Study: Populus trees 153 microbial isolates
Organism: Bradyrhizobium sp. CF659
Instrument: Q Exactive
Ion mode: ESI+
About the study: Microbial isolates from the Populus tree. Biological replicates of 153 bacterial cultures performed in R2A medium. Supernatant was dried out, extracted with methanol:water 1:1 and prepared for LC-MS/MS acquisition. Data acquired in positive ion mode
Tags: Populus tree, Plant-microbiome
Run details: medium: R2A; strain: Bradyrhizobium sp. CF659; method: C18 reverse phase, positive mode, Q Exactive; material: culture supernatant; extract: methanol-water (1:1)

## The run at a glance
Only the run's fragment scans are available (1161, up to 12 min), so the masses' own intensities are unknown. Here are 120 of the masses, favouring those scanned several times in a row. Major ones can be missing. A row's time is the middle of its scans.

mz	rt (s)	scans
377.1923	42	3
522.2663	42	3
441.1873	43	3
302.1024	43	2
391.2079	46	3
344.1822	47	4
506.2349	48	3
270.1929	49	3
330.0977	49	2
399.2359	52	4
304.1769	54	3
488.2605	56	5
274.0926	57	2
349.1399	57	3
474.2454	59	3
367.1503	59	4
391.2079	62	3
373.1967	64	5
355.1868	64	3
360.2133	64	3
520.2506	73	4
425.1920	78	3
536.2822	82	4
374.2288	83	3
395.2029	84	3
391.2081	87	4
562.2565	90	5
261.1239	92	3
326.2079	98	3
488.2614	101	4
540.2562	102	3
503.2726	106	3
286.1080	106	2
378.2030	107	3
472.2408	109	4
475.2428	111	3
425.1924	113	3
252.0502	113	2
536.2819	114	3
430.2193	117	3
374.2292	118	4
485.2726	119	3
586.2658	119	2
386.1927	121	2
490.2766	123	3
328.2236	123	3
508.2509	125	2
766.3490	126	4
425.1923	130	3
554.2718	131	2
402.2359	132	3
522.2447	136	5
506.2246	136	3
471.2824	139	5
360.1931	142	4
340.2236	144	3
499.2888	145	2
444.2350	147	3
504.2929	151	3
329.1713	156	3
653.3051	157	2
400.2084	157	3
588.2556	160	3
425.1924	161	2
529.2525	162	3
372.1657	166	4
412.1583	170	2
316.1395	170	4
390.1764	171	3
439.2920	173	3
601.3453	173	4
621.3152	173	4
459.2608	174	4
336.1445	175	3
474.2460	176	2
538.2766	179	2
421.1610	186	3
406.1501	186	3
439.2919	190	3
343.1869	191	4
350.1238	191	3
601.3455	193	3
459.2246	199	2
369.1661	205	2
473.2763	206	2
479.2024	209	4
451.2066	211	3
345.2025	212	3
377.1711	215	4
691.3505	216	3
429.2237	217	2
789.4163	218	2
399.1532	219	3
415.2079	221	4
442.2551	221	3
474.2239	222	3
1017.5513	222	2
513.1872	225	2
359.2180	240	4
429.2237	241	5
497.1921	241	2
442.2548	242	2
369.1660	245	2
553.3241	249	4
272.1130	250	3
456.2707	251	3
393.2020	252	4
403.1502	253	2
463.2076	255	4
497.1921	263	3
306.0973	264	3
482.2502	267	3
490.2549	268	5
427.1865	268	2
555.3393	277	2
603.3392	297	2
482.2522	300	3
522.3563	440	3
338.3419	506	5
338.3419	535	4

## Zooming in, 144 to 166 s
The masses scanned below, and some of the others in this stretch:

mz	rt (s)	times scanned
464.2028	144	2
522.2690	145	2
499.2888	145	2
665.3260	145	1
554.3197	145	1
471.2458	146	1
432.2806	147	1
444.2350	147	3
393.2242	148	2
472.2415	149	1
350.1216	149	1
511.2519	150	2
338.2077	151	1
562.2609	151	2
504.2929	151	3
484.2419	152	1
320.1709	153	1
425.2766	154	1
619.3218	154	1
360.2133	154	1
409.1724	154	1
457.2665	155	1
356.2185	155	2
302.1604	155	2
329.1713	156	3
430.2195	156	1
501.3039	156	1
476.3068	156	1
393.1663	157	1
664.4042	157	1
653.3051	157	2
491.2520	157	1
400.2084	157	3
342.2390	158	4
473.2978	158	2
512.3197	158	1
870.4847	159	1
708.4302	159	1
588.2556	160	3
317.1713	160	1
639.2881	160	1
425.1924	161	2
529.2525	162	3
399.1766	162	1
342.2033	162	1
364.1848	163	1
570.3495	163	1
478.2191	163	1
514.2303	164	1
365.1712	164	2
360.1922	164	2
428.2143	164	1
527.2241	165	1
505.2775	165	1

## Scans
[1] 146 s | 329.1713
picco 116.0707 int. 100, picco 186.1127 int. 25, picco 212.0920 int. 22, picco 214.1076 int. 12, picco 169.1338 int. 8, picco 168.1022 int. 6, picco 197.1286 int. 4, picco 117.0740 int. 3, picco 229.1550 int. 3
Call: Likely formula C15H24N2O6 ([M+H]+, ion C15H25N2O6+). Confidence 0.94. Likely class: Carboxylic acids and derivatives.
Fragment ions:
- 116.0707 C5H10NO2+
- 168.1022 C9H14NO2+ (loss of C6H11NO4)
- 169.1338 C9H17N2O+ (loss of C6H8O5)
- 186.1127 C9H16NO3+ (loss of C6H9NO3)
- 197.1286 C10H17N2O2+ (loss of C5H8O4)
- 212.0920 C10H14NO4+ (loss of C5H11NO2)
- 214.1076 C10H16NO4+ (loss of C5H9NO2)

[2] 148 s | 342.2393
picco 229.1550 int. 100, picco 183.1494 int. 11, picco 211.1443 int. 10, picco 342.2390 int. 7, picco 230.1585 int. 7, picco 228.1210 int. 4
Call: diprotin A, C17H31N3O4, [M+H]+, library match (level 2). SMILES CCC(C)C(N)C(=O)N1CCCC1C(=O)NC(C(=O)O)C(C)CC No standard was run, so an isomer is possible.
Fragment ions:
- 183.1494 C10H19N2O+ (loss of C7H13NO3)
- 211.1443 C11H19N2O2+ (loss of C6H13NO2)
- 229.1550 C11H21N2O3+ (loss of C6H11NO)
- 342.2390 C17H32N3O4+ precursor

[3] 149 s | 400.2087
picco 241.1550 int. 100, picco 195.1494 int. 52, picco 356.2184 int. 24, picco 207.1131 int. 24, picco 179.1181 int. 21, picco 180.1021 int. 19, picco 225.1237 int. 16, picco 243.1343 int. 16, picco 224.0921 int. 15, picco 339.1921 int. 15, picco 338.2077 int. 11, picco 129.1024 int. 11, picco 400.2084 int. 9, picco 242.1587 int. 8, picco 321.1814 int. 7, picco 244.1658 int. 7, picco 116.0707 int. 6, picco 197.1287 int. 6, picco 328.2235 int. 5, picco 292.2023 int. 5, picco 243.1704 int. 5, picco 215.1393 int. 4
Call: Likely formula C18H29N3O7 ([M+H]+, ion C18H30N3O7+). A better scan would help confirm this. Confidence 0.85.
Fragment ions:
- 116.0707 C5H10NO2+
- 179.1181 C10H15N2O+
- 180.1021 C10H14NO2+
- 195.1494 C11H19N2O+
- 197.1287 C10H17N2O2+
- 207.1131 C11H15N2O2+ (loss of C7H15NO5)
- 215.1393 C10H19N2O3+ (loss of C8H11NO4)
- 224.0921 C11H14NO4+ (loss of C7H16N2O3)
- 225.1237 C11H17N2O3+ (loss of C7H13NO4)
- 241.1550 C12H21N2O3+ (loss of C6H9NO4)
- 243.1343 C11H19N2O4+ (loss of C7H11NO3)
- 243.1704 C12H23N2O3+ (loss of C6H7NO4)
- 244.1658 C11H22N3O3+ (loss of C7H8O4)
- 292.2023 C16H26N3O2+ (loss of C2H4O5)
- 321.1814 C17H25N2O4+ (loss of CH5NO3)
- 328.2235 C16H30N3O4+ (loss of C2O3)
- 338.2077 C17H28N3O4+ (loss of CH2O3)
- 339.1921 C17H27N2O5+ (loss of CH3NO2)
- 356.2184 C17H30N3O5+ (loss of CO2)
- 400.2084 C18H30N3O7+ precursor

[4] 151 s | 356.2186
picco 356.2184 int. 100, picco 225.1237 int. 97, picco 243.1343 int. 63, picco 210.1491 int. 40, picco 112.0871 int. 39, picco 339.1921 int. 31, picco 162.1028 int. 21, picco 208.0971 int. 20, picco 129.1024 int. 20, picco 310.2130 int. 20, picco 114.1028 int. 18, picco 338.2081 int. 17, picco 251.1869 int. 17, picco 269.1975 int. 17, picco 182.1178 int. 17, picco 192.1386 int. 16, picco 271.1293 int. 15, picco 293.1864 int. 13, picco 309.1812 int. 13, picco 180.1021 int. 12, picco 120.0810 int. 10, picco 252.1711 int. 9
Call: Ion formula C17H30N3O5+; adduct and structure open. Confidence 0.99. Likely class: Carboxylic acids and derivatives.
Fragment ions:
- 112.0871 C5H10N3+
- 114.1028 C5H12N3+
- 162.1028 C9H12N3+ (loss of C8H18O5)
- 180.1021 C10H14NO2+ (loss of C7H16N2O3)
- 182.1178 C10H16NO2+ (loss of C7H14N2O3)
- 192.1386 C12H18NO+ (loss of C5H12N2O4)
- 208.0971 C11H14NO3+ (loss of C6H16N2O2)
- 210.1491 C12H20NO2+ (loss of C5H10N2O3)
- 225.1237 C11H17N2O3+ (loss of C6H13NO2)
- 243.1343 C11H19N2O4+ (loss of C6H11NO)
- 252.1711 C13H22N3O2+ (loss of C4H8O3)
- 271.1293 C12H19N2O5+ (loss of C5H11N)
- 293.1864 C16H25N2O3+ (loss of CH5NO2)
- 309.1812 C16H25N2O4+ (loss of CH5NO)
- 310.2130 C16H28N3O3+ (loss of CH2O2)
- 338.2081 C17H28N3O4+ (loss of H2O)
- 339.1921 C17H27N2O5+ (loss of NH3)
- 356.2184 C17H30N3O5+ precursor

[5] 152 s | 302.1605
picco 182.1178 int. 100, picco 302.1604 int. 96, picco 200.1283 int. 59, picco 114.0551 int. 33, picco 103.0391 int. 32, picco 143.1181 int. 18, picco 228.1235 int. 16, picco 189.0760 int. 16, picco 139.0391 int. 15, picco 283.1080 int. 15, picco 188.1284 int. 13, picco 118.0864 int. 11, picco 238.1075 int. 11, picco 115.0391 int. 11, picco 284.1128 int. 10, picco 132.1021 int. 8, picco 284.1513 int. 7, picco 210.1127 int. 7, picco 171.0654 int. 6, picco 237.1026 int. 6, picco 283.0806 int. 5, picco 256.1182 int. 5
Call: Ion formula C14H24NO6+; adduct and structure open. Confidence 0.99.
Fragment ions:
- 103.0391 C4H7O3+ (loss of C10H17NO3)
- 114.0551 C5H8NO2+ (loss of C9H16O4)
- 115.0391 C5H7O3+ (loss of C9H17NO3)
- 118.0864 C5H12NO2+ (loss of C9H12O4)
- 132.1021 C6H14NO2+ (loss of C8H10O4)
- 139.0391 C7H7O3+ (loss of C7H17NO3)
- 171.0654 C8H11O4+ (loss of C6H13NO2)
- 182.1178 C10H16NO2+ (loss of C4H8O4)
- 188.1284 C9H18NO3+ (loss of C5H6O3)
- 189.0760 C8H13O5+ (loss of C6H11NO)
- 200.1283 C10H18NO3+ (loss of C4H6O3)
- 210.1127 C11H16NO3+ (loss of C3H8O3)
- 228.1235 C11H18NO4+ (loss of C3H6O2)
- 238.1075 C12H16NO4+
- 256.1182 C12H18NO5+ (loss of C2H6O)
- 302.1604 C14H24NO6+ precursor

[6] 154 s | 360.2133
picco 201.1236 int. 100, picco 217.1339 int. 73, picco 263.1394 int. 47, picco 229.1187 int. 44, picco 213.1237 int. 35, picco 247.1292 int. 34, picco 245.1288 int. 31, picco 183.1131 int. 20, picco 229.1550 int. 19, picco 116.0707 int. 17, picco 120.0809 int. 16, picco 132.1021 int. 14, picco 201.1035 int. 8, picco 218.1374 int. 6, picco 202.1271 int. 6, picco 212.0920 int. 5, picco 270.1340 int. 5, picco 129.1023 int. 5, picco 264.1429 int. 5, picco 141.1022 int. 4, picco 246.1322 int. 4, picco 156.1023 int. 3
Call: Likely formula C16H29N3O6 ([M+H]+, ion C16H30N3O6+). Confidence 0.96.
Fragment ions:
- 116.0707 C5H10NO2+
- 132.1021 C6H14NO2+
- 183.1131 C9H15N2O2+ (loss of C7H15NO4)
- 201.1236 C9H17N2O3+ (loss of C7H13NO3)
- 212.0920 C10H14NO4+ (loss of C6H16N2O2)
- 213.1237 C10H17N2O3+ (loss of C6H13NO3)
- 217.1339 C13H17N2O+
- 229.1187 C10H17N2O4+ (loss of C6H13NO2)
- 229.1550 C11H21N2O3+ (loss of C5H9NO3)
- 245.1288 C14H17N2O2+
- 247.1292 C10H19N2O5+ (loss of C6H11NO)
- 263.1394 C14H19N2O3+
- 270.1340 C13H20NO5+ (loss of C3H10N2O)

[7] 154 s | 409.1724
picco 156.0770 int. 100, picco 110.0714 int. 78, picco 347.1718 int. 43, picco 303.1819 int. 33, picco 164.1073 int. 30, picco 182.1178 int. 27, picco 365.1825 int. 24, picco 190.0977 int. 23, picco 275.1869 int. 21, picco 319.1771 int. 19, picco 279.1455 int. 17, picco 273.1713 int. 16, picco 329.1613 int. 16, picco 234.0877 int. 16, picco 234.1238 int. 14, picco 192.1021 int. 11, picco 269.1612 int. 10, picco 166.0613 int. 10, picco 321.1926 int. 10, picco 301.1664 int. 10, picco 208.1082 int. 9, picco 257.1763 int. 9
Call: Mass differences fit CO2 to 365.1825. Fragments with one fitting formula: 164.1073 C10H14NO+, 156.0770 C6H10N3O2+, 110.0714 C5H8N3+. Often a marker: 110.0714 (histidine immonium); isomers are possible. Tentative formulas, best first: C18H25N4O7+ 0.32. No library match.

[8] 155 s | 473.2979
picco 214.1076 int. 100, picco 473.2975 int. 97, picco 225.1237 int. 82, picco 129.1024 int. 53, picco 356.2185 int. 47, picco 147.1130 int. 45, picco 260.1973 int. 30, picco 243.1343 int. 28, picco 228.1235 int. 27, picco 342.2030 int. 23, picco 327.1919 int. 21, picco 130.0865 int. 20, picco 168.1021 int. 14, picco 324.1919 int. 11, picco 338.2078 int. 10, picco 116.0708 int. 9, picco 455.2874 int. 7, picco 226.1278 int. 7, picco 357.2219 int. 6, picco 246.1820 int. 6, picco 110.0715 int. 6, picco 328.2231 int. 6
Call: Likely formula C22H40N4O7 ([M+H]+, ion C22H41N4O7+). Confidence 0.91.
Fragment ions:
- 110.0715 C5H8N3+
- 116.0708 C5H10NO2+
- 130.0865 C6H12NO2+
- 147.1130 C6H15N2O2+
- 168.1021 C9H14NO2+
- 214.1076 C10H16NO4+
- 225.1237 C11H17N2O3+
- 228.1235 C11H18NO4+
- 243.1343 C11H19N2O4+
- 246.1820 C11H24N3O3+
- 260.1973 C12H26N3O3+
- 324.1919 C16H26N3O4+ (loss of C6H15NO3)
- 327.1919 C16H27N2O5+ (loss of C6H14N2O2)
- 328.2231 C16H30N3O4+ (loss of C6H11NO3)
- 338.2078 C17H28N3O4+ (loss of C5H13NO3)
- 342.2030 C16H28N3O5+ (loss of C6H13NO2)
- 356.2185 C17H30N3O5+ (loss of C5H11NO2)
- 455.2874 C22H39N4O6+ (loss of H2O)
- 473.2975 C22H41N4O7+ precursor

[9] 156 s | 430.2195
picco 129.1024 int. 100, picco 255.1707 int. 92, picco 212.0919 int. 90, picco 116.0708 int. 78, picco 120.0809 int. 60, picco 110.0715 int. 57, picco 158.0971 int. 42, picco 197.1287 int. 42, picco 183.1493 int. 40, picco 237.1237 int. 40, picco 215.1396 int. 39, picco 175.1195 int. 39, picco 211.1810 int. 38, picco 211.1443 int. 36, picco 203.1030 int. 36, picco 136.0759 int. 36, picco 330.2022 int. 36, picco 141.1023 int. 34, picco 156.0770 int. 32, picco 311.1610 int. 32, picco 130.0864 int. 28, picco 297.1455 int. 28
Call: Fragments with one fitting formula: 158.0971 C11H12N+, 156.0770 C6H10N3O2+, 141.1023 C7H13N2O+, 136.0759 C8H10NO+, 130.0864 C6H12NO2+, 116.0708 C5H10NO2+, 110.0715 C5H8N3+. Often a marker: 136.0759 (tyrosine immonium), 110.0715 (histidine immonium); isomers are possible. Tentative formulas, best first: C19H32N3O8+ 0.20. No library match.

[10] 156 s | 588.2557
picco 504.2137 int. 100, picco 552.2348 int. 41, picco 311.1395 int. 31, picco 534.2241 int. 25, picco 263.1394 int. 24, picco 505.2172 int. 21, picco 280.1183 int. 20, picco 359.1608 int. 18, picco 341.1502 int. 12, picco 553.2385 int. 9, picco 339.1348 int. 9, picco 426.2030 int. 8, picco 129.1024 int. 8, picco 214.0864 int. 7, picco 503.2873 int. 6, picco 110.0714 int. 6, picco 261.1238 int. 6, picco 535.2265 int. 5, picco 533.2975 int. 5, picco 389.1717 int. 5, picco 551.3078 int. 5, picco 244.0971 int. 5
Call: Best ion formula, uncertain: C29H38N3O10+. Confidence 0.53.
Fragment ions:
- 110.0714 C5H8N3+
- 214.0864 C13H12NO2+
- 244.0971 C14H14NO3+
- 261.1238 C14H17N2O3+
- 263.1394 C14H19N2O3+
- 280.1183 C14H18NO5+
- 311.1395 C18H19N2O3+
- 339.1348 C19H19N2O4+
- 341.1502 C19H21N2O4+
- 359.1608 C19H23N2O5+
- 389.1717 C20H25N2O6+ (loss of C9H13NO4)
- 426.2030 C23H28N3O5+ (loss of C6H10O5)
- 504.2137 C28H30N3O6+
- 534.2241 C29H32N3O7+ (loss of 3 H2O)
- 552.2348 C29H34N3O8+ (loss of 2 H2O)

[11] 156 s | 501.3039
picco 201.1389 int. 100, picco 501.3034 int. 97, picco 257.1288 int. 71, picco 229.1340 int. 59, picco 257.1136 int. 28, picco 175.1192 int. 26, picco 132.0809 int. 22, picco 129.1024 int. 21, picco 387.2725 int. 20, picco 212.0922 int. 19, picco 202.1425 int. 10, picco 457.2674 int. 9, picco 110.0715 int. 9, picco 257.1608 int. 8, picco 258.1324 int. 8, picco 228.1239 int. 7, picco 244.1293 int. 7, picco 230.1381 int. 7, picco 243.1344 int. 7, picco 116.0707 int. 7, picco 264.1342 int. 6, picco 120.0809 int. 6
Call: Likely formula C22H40N6O7 ([M+H]+, ion C22H41N6O7+). A better scan would help confirm this. Confidence 0.77.
Fragment ions:
- 110.0715 C5H8N3+
- 116.0707 C5H10NO2+
- 132.0809 C9H10N+
- 175.1192 C6H15N4O2+
- 201.1389 C13H17N2+
- 212.0922 C10H14NO4+
- 229.1340 C14H17N2O+
- 244.1293 C10H18N3O4+
- 257.1288 C15H17N2O2+
- 257.1608 C11H21N4O3+
- 264.1342 C13H18N3O3+
- 387.2725 C17H35N6O4+ (loss of C5H6O3)
- 457.2674 C21H37N4O7+ (loss of CH4N2)
- 501.3034 C22H41N6O7+ precursor

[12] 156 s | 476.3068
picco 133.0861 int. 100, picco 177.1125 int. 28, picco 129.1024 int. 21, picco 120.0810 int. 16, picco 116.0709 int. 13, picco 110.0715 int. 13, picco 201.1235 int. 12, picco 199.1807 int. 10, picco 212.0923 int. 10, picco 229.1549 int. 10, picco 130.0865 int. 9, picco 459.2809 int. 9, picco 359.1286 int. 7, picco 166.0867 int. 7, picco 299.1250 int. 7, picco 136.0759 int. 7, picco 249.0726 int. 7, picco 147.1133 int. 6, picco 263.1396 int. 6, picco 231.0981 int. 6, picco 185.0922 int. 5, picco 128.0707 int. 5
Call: [M+NH4]+ of C20H42O11; probably decaethylene glycol, OCCOCCOCCOCCOCCOCCOCCOCCOCCOCCO or a near isomer. Confidence 0.79.
Chance of each structure for C20H42O11 [M+NH4]+:
- decaethylene glycol, OCCOCCOCCOCCOCCOCCOCCOCCOCCOCCO (0.36)
- none of these (0.64)
Fragment ions:
- 133.0861 C6H13O3+
- 166.0867 C9H12NO2+
- 177.1125 C8H17O4+
- 212.0923 C10H14NO4+
- 459.2809 C20H43O11+ (loss of NH3)

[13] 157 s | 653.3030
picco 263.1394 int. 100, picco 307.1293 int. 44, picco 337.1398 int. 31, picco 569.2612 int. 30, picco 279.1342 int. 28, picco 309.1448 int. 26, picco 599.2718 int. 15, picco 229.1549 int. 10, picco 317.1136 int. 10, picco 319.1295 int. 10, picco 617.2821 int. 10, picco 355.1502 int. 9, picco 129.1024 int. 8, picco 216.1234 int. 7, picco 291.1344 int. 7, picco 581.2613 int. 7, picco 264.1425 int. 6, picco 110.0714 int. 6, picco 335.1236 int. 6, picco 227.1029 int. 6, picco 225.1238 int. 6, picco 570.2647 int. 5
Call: Mass differences fit 3 H2O to 599.2718. Fragments with one fitting formula: 110.0714 C5H8N3+. No confident formula. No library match.

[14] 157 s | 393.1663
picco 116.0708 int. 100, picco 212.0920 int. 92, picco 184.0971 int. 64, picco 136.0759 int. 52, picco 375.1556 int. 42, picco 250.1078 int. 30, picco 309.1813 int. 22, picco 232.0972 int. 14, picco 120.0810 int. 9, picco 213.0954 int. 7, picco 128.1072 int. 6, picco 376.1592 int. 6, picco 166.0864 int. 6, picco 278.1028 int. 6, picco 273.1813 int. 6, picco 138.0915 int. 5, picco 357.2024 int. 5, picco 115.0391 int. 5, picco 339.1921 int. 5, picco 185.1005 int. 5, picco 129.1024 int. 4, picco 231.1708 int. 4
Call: Likely formula C19H24N2O7 ([M+H]+, ion C19H25N2O7+). Confidence 0.96.
Fragment ions:
- 115.0391 C5H7O3+
- 116.0708 C5H10NO2+
- 128.1072 C7H14NO+
- 136.0759 C8H10NO+
- 138.0915 C8H12NO+
- 166.0864 C9H12NO2+
- 184.0971 C9H14NO3+
- 212.0920 C10H14NO4+ (loss of C9H11NO3)
- 232.0972 C13H14NO3+ (loss of C6H11NO4)
- 250.1078 C13H16NO4+ (loss of C6H9NO3)
- 278.1028 C14H16NO5+ (loss of C5H9NO2)
- 309.1813 C16H25N2O4+ (loss of C3O3)
- 375.1556 C19H23N2O6+ (loss of H2O)

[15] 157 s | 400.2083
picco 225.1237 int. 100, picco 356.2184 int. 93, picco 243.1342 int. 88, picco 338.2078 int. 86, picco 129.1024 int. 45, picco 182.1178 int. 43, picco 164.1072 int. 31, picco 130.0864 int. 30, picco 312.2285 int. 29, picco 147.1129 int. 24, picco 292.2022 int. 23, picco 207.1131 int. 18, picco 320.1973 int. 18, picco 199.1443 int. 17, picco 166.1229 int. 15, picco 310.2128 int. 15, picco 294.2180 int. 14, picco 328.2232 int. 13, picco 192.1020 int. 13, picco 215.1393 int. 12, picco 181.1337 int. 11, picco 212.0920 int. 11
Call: Likely formula C18H29N3O7 ([M+H]+, ion C18H30N3O7+). A better scan would help confirm this. Confidence 0.83.
Fragment ions:
- 130.0864 C6H12NO2+
- 147.1129 C6H15N2O2+
- 164.1072 C10H14NO+
- 166.1229 C10H16NO+
- 181.1337 C10H17N2O+
- 182.1178 C10H16NO2+
- 192.1020 C11H14NO2+
- 199.1443 C10H19N2O2+
- 207.1131 C11H15N2O2+ (loss of C7H15NO5)
- 212.0920 C10H14NO4+ (loss of C8H16N2O3)
- 215.1393 C10H19N2O3+ (loss of C8H11NO4)
- 225.1237 C11H17N2O3+ (loss of C7H13NO4)
- 243.1342 C11H19N2O4+ (loss of C7H11NO3)
- 292.2022 C16H26N3O2+ (loss of C2H4O5)
- 294.2180 C16H28N3O2+ (loss of C2H2O5)
- 310.2128 C16H28N3O3+ (loss of C2H2O4)
- 312.2285 C16H30N3O3+ (loss of C2O4)
- 320.1973 C17H26N3O3+ (loss of CH4O4)
- 328.2232 C16H30N3O4+ (loss of C2O3)
- 338.2078 C17H28N3O4+ (loss of CH2O3)
- 356.2184 C17H30N3O5+ (loss of CO2)

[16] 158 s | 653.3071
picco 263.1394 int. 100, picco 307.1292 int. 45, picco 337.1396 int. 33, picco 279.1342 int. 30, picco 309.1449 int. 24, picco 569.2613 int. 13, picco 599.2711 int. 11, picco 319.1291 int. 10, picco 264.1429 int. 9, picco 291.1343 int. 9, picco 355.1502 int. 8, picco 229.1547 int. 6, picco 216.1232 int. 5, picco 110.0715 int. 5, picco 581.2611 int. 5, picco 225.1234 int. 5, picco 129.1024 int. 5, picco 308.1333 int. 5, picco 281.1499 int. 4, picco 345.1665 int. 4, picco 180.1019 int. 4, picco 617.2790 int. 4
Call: Tentative formulas, best first: C35H45N2O10+ 0.09. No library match.

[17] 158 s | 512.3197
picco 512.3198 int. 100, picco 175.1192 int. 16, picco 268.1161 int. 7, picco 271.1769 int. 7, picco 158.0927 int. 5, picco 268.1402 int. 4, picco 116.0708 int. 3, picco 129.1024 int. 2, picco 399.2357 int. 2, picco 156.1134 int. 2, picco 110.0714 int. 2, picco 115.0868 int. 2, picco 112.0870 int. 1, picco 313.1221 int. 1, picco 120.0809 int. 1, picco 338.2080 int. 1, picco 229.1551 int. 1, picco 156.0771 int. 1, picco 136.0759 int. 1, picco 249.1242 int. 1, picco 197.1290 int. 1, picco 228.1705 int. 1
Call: Likely formula C23H41N7O6 ([M+H]+, ion C23H42N7O6+). Confidence 0.94.
Fragment ions:
- 110.0714 C5H8N3+
- 112.0870 C5H10N3+
- 115.0868 C5H11N2O+
- 116.0708 C5H10NO2+
- 136.0759 C8H10NO+
- 156.0771 C6H10N3O2+
- 156.1134 C7H14N3O+
- 158.0927 C6H12N3O2+
- 175.1192 C6H15N4O2+
- 197.1290 C10H17N2O2+
- 228.1705 C11H22N3O2+
- 229.1551 C11H21N2O3+
- 249.1242 C13H17N2O3+
- 268.1161 C9H14N7O3+
- 268.1402 C11H18N5O3+
- 271.1769 C12H23N4O3+
- 338.2080 C17H28N3O4+ (loss of C6H14N4O2)
- 399.2357 C17H31N6O5+ (loss of C6H11NO)
- 512.3198 C23H42N7O6+ precursor

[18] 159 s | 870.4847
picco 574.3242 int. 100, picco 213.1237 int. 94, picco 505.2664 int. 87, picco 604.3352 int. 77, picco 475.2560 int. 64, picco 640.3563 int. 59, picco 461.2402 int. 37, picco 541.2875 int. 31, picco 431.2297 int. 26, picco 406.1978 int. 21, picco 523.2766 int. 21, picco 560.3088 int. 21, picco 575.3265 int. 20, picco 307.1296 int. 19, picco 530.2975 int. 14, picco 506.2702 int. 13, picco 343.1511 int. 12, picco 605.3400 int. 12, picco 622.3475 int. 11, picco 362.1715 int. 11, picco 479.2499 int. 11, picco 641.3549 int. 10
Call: No confident formula. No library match.

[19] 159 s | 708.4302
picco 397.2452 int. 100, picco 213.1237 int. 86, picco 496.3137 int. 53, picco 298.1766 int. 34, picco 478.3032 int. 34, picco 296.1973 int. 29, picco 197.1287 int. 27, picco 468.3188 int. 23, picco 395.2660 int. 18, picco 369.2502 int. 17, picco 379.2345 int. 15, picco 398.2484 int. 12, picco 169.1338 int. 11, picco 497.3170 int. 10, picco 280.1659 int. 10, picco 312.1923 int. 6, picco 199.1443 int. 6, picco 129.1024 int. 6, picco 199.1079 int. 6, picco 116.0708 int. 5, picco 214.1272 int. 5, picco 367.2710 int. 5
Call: [M+H]+ of C34H57N7O9; probably CC(C)C(NC(=O)C(NC(=O)C1CCCN1C(=O)C(N)C(C)O)C(C)C)C(=O)NC(C(=O)N1CCCC1C(=O)N1CCCC1C(=O)O)C(C)C or a near isomer. Confidence 0.80. Likely class: Polypeptides.
Fragment ions:
- 116.0708 C5H10NO2+
- 169.1338 C9H17N2O+
- 197.1287 C10H17N2O2+
- 199.1079 C9H15N2O3+
- 199.1443 C10H19N2O2+
- 213.1237 C10H17N2O3+
- 280.1659 C14H22N3O3+
- 296.1973 C15H26N3O3+
- 496.3137 C24H42N5O6+

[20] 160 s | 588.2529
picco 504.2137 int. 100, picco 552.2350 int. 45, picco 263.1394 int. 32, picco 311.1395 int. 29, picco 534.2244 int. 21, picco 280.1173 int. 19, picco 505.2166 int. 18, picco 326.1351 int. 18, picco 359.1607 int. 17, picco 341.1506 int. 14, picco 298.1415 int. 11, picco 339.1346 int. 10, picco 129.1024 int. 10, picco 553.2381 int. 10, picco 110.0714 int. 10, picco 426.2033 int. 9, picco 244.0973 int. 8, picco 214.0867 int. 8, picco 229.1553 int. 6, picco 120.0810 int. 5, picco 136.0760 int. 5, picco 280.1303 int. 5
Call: Best ion formula, uncertain: C29H38N3O10+. Confidence 0.53.
Fragment ions:
- 110.0714 C5H8N3+
- 136.0760 C8H10NO+
- 214.0867 C13H12NO2+
- 229.1553 C11H21N2O3+
- 244.0973 C14H14NO3+
- 263.1394 C14H19N2O3+
- 280.1173 C14H18NO5+
- 280.1303 C13H18N3O4+
- 298.1415 C15H22O6+•
- 311.1395 C18H19N2O3+
- 326.1351 C14H20N3O6+
- 339.1346 C19H19N2O4+
- 341.1506 C19H21N2O4+
- 359.1607 C19H23N2O5+
- 426.2033 C23H28N3O5+ (loss of C6H10O5)
- 504.2137 C28H30N3O6+
- 534.2244 C29H32N3O7+ (loss of 3 H2O)
- 552.2350 C29H34N3O8+ (loss of 2 H2O)

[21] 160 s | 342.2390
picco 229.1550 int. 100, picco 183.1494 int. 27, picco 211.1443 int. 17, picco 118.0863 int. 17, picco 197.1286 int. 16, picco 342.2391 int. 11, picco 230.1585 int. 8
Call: diprotin A, CCC(C)C(N)C(=O)N1CCCC1C(=O)NC(C(=O)O)C(C)CC or a close isomer (C17H31N3O4, [M+H]+). Confidence 0.95.
Chance of each structure for C17H31N3O4 [M+H]+:
- diprotin A, CCC(C)C(N)C(=O)N1CCCC1C(=O)NC(C(=O)O)C(C)CC (0.19)
- Leu-Pro-Ile, CCC(C)C(NC(=O)C1CCCN1C(=O)C(N)CC(C)C)C(=O)O (0.07)
- Ile-Pro-Leu, CCC(C)C(N)C(=O)N1CCCC1C(=O)NC(CC(C)C)C(=O)O (0.06)
- Leu-Pro-Leu, CC(C)CC(N)C(=O)N1CCCC1C(=O)NC(CC(C)C)C(=O)O (0.05)
- none of these (0.63)
Fragment ions:
- 118.0863 C5H12NO2+
- 183.1494 C10H19N2O+ (loss of C7H13NO3)
- 197.1286 C10H17N2O2+ (loss of C7H15NO2)
- 211.1443 C11H19N2O2+ (loss of C6H13NO2)
- 229.1550 C11H21N2O3+ (loss of C6H11NO)
- 342.2391 C17H32N3O4+ precursor

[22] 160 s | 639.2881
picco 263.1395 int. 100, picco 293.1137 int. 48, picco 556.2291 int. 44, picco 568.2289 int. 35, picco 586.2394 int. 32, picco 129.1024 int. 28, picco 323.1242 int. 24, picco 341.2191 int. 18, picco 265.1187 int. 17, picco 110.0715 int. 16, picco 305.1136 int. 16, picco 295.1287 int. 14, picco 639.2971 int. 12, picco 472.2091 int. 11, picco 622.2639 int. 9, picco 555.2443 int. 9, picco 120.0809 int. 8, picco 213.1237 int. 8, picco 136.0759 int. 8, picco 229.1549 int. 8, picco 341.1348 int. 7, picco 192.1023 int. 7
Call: Fragments with one fitting formula: 136.0759 C8H10NO+, 110.0715 C5H8N3+. Often a marker: 110.0715 (histidine immonium); isomers are possible. Tentative formulas, best first: C29H43N4O12+ 0.41; C30H47N4O7S2+ 0.10. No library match.

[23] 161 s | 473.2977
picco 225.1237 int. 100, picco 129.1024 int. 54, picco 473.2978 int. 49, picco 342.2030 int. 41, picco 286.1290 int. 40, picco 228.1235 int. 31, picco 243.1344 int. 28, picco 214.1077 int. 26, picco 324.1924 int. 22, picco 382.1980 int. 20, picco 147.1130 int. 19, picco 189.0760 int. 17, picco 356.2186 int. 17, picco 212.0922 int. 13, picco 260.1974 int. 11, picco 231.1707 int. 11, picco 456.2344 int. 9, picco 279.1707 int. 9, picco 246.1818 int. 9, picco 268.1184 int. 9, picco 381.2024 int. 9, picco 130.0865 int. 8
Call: Likely formula C22H40N4O7 ([M+H]+, ion C22H41N4O7+). Confidence 0.93.
Fragment ions:
- 130.0865 C6H12NO2+
- 147.1130 C6H15N2O2+
- 189.0760 C8H13O5+
- 212.0922 C10H14NO4+
- 214.1077 C10H16NO4+
- 225.1237 C11H17N2O3+
- 228.1235 C11H18NO4+
- 231.1707 C11H23N2O3+
- 243.1344 C11H19N2O4+
- 246.1818 C11H24N3O3+
- 260.1974 C12H26N3O3+
- 268.1184 C13H18NO5+
- 279.1707 C15H23N2O3+ (loss of C7H18N2O4)
- 286.1290 C13H20NO6+ (loss of C9H21N3O)
- 324.1924 C16H26N3O4+ (loss of C6H15NO3)
- 342.2030 C16H28N3O5+ (loss of C6H13NO2)
- 356.2186 C17H30N3O5+ (loss of C5H11NO2)
- 381.2024 C19H29N2O6+
- 382.1980 C20H30O7+•
- 473.2978 C22H41N4O7+ precursor

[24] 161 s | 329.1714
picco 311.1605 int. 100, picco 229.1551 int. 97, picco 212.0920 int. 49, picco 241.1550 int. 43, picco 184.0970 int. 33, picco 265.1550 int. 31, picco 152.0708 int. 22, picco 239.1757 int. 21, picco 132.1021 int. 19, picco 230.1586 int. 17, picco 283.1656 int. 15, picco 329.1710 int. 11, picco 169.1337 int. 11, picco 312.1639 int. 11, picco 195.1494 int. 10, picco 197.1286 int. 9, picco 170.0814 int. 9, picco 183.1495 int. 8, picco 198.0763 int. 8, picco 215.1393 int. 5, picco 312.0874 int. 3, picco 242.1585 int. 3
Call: Likely formula C15H24N2O6 ([M+H]+, ion C15H25N2O6+). Confidence 0.99.
Fragment ions:
- 132.1021 C6H14NO2+ (loss of C9H11NO4)
- 152.0708 C8H10NO2+ (loss of C7H15NO4)
- 169.1337 C9H17N2O+ (loss of C6H8O5)
- 170.0814 C8H12NO3+ (loss of C7H13NO3)
- 183.1495 C10H19N2O+ (loss of C5H6O5)
- 184.0970 C9H14NO3+ (loss of C6H11NO3)
- 195.1494 C11H19N2O+ (loss of C4H6O5)
- 197.1286 C10H17N2O2+ (loss of C5H8O4)
- 198.0763 C9H12NO4+ (loss of C6H13NO2)
- 212.0920 C10H14NO4+ (loss of C5H11NO2)
- 215.1393 C10H19N2O3+ (loss of C5H6O3)
- 229.1551 C11H21N2O3+ (loss of C4H4O3)
- 239.1757 C13H23N2O2+ (loss of C2H2O4)
- 241.1550 C12H21N2O3+ (loss of C3H4O3)
- 265.1550 C14H21N2O3+ (loss of CH2O2 + H2O)
- 283.1656 C14H23N2O4+ (loss of CH2O2)
- 311.1605 C15H23N2O5+ (loss of H2O)
- 329.1710 C15H25N2O6+ precursor

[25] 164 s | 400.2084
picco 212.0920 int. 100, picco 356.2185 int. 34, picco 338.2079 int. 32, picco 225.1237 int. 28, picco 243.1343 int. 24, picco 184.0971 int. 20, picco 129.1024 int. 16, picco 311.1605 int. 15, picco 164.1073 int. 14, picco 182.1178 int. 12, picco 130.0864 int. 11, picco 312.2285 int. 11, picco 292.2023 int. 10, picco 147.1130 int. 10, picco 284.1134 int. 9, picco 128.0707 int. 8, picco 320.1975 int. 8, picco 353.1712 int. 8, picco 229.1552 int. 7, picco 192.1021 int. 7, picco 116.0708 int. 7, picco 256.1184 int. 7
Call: Best ion formula, uncertain: C18H30N3O7+. Confidence 0.72.
Fragment ions:
- 116.0708 C5H10NO2+
- 128.0707 C6H10NO2+
- 130.0864 C6H12NO2+
- 147.1130 C6H15N2O2+
- 164.1073 C10H14NO+
- 182.1178 C10H16NO2+
- 184.0971 C9H14NO3+
- 192.1021 C11H14NO2+
- 212.0920 C10H14NO4+ (loss of C8H16N2O3)
- 225.1237 C11H17N2O3+ (loss of C7H13NO4)
- 229.1552 C11H21N2O3+ (loss of C7H9NO4)
- 243.1343 C11H19N2O4+ (loss of C7H11NO3)
- 256.1184 C12H18NO5+ (loss of C6H12N2O2)
- 284.1134 C13H18NO6+ (loss of C5H12N2O)
- 292.2023 C16H26N3O2+ (loss of C2H4O5)
- 311.1605 C15H23N2O5+ (loss of C3H7NO2)
- 312.2285 C16H30N3O3+ (loss of C2O4)
- 320.1975 C17H26N3O3+ (loss of CH4O4)
- 338.2079 C17H28N3O4+ (loss of CH2O3)
- 353.1712 C17H25N2O6+ (loss of CH5NO)
- 356.2185 C17H30N3O5+ (loss of CO2)

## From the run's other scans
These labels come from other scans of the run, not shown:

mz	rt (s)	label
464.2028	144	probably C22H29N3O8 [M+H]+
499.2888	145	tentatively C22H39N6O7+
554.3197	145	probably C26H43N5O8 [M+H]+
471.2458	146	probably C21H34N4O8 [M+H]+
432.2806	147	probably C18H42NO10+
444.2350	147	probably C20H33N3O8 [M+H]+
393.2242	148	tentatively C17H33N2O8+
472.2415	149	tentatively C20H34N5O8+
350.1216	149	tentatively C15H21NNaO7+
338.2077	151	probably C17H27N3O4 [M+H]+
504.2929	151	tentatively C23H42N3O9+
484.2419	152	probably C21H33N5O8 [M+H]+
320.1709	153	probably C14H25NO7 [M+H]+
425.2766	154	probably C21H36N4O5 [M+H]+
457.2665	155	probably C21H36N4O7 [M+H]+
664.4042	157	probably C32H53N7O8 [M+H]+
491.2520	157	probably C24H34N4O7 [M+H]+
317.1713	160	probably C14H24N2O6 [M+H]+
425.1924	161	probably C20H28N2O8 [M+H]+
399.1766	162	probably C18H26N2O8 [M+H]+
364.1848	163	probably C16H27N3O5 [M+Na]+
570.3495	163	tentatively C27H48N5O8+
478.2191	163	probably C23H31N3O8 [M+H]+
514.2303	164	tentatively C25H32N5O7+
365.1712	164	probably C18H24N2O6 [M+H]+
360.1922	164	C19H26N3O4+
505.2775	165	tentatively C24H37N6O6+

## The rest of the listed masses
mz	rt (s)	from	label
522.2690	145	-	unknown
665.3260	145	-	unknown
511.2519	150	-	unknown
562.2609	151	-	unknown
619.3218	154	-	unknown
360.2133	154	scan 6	probably C16H29N3O6 [M+H]+
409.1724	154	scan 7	unknown
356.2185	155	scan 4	C17H30N3O5+
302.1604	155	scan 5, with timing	probably [M+H-H2O]+ of the molecule that gives 320.1709 (C14H25NO7)
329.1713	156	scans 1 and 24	probably C15H24N2O6 [M+H]+
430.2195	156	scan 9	unknown
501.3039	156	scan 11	probably C22H40N6O7 [M+H]+
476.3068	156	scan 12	likely decaethylene glycol or an isomer, C20H42O11 [M+NH4]+, usually a lab contaminant
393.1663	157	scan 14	probably C19H24N2O7 [M+H]+
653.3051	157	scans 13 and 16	unknown
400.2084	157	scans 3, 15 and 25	probably C18H29N3O7 [M+H]+
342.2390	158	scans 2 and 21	putatively diprotin A or an isomer, C17H31N3O4 [M+H]+
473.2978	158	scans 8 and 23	probably C22H40N4O7 [M+H]+
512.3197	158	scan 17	probably C23H41N7O6 [M+H]+
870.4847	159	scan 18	unknown
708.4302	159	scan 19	likely CC(C)C(NC(=O)C(NC(=O)C1CCCN1C(=O)C(N)C(C)O)C(C)C)C(=O)NC(C(=O)N1CCCC1C(=O)N1CCCC1C(=O)O)C(C)C or an isomer, C34H57N7O9 [M+H]+
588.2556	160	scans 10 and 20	tentatively C29H38N3O10+
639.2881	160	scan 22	unknown
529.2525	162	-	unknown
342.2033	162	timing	probably [M+H]+ of the molecule that gives 364.1848 (C16H27N3O5)
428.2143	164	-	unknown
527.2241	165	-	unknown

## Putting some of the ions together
- At 153 s, 2 masses probably come from one molecule, C14H25NO7: 320.1709 [M+H]+ and 302.1604 [M+H-H2O]+.
- At 163 s, 2 masses probably come from one molecule, C16H27N3O5: 364.1848 [M+Na]+ and 342.2033 [M+H]+.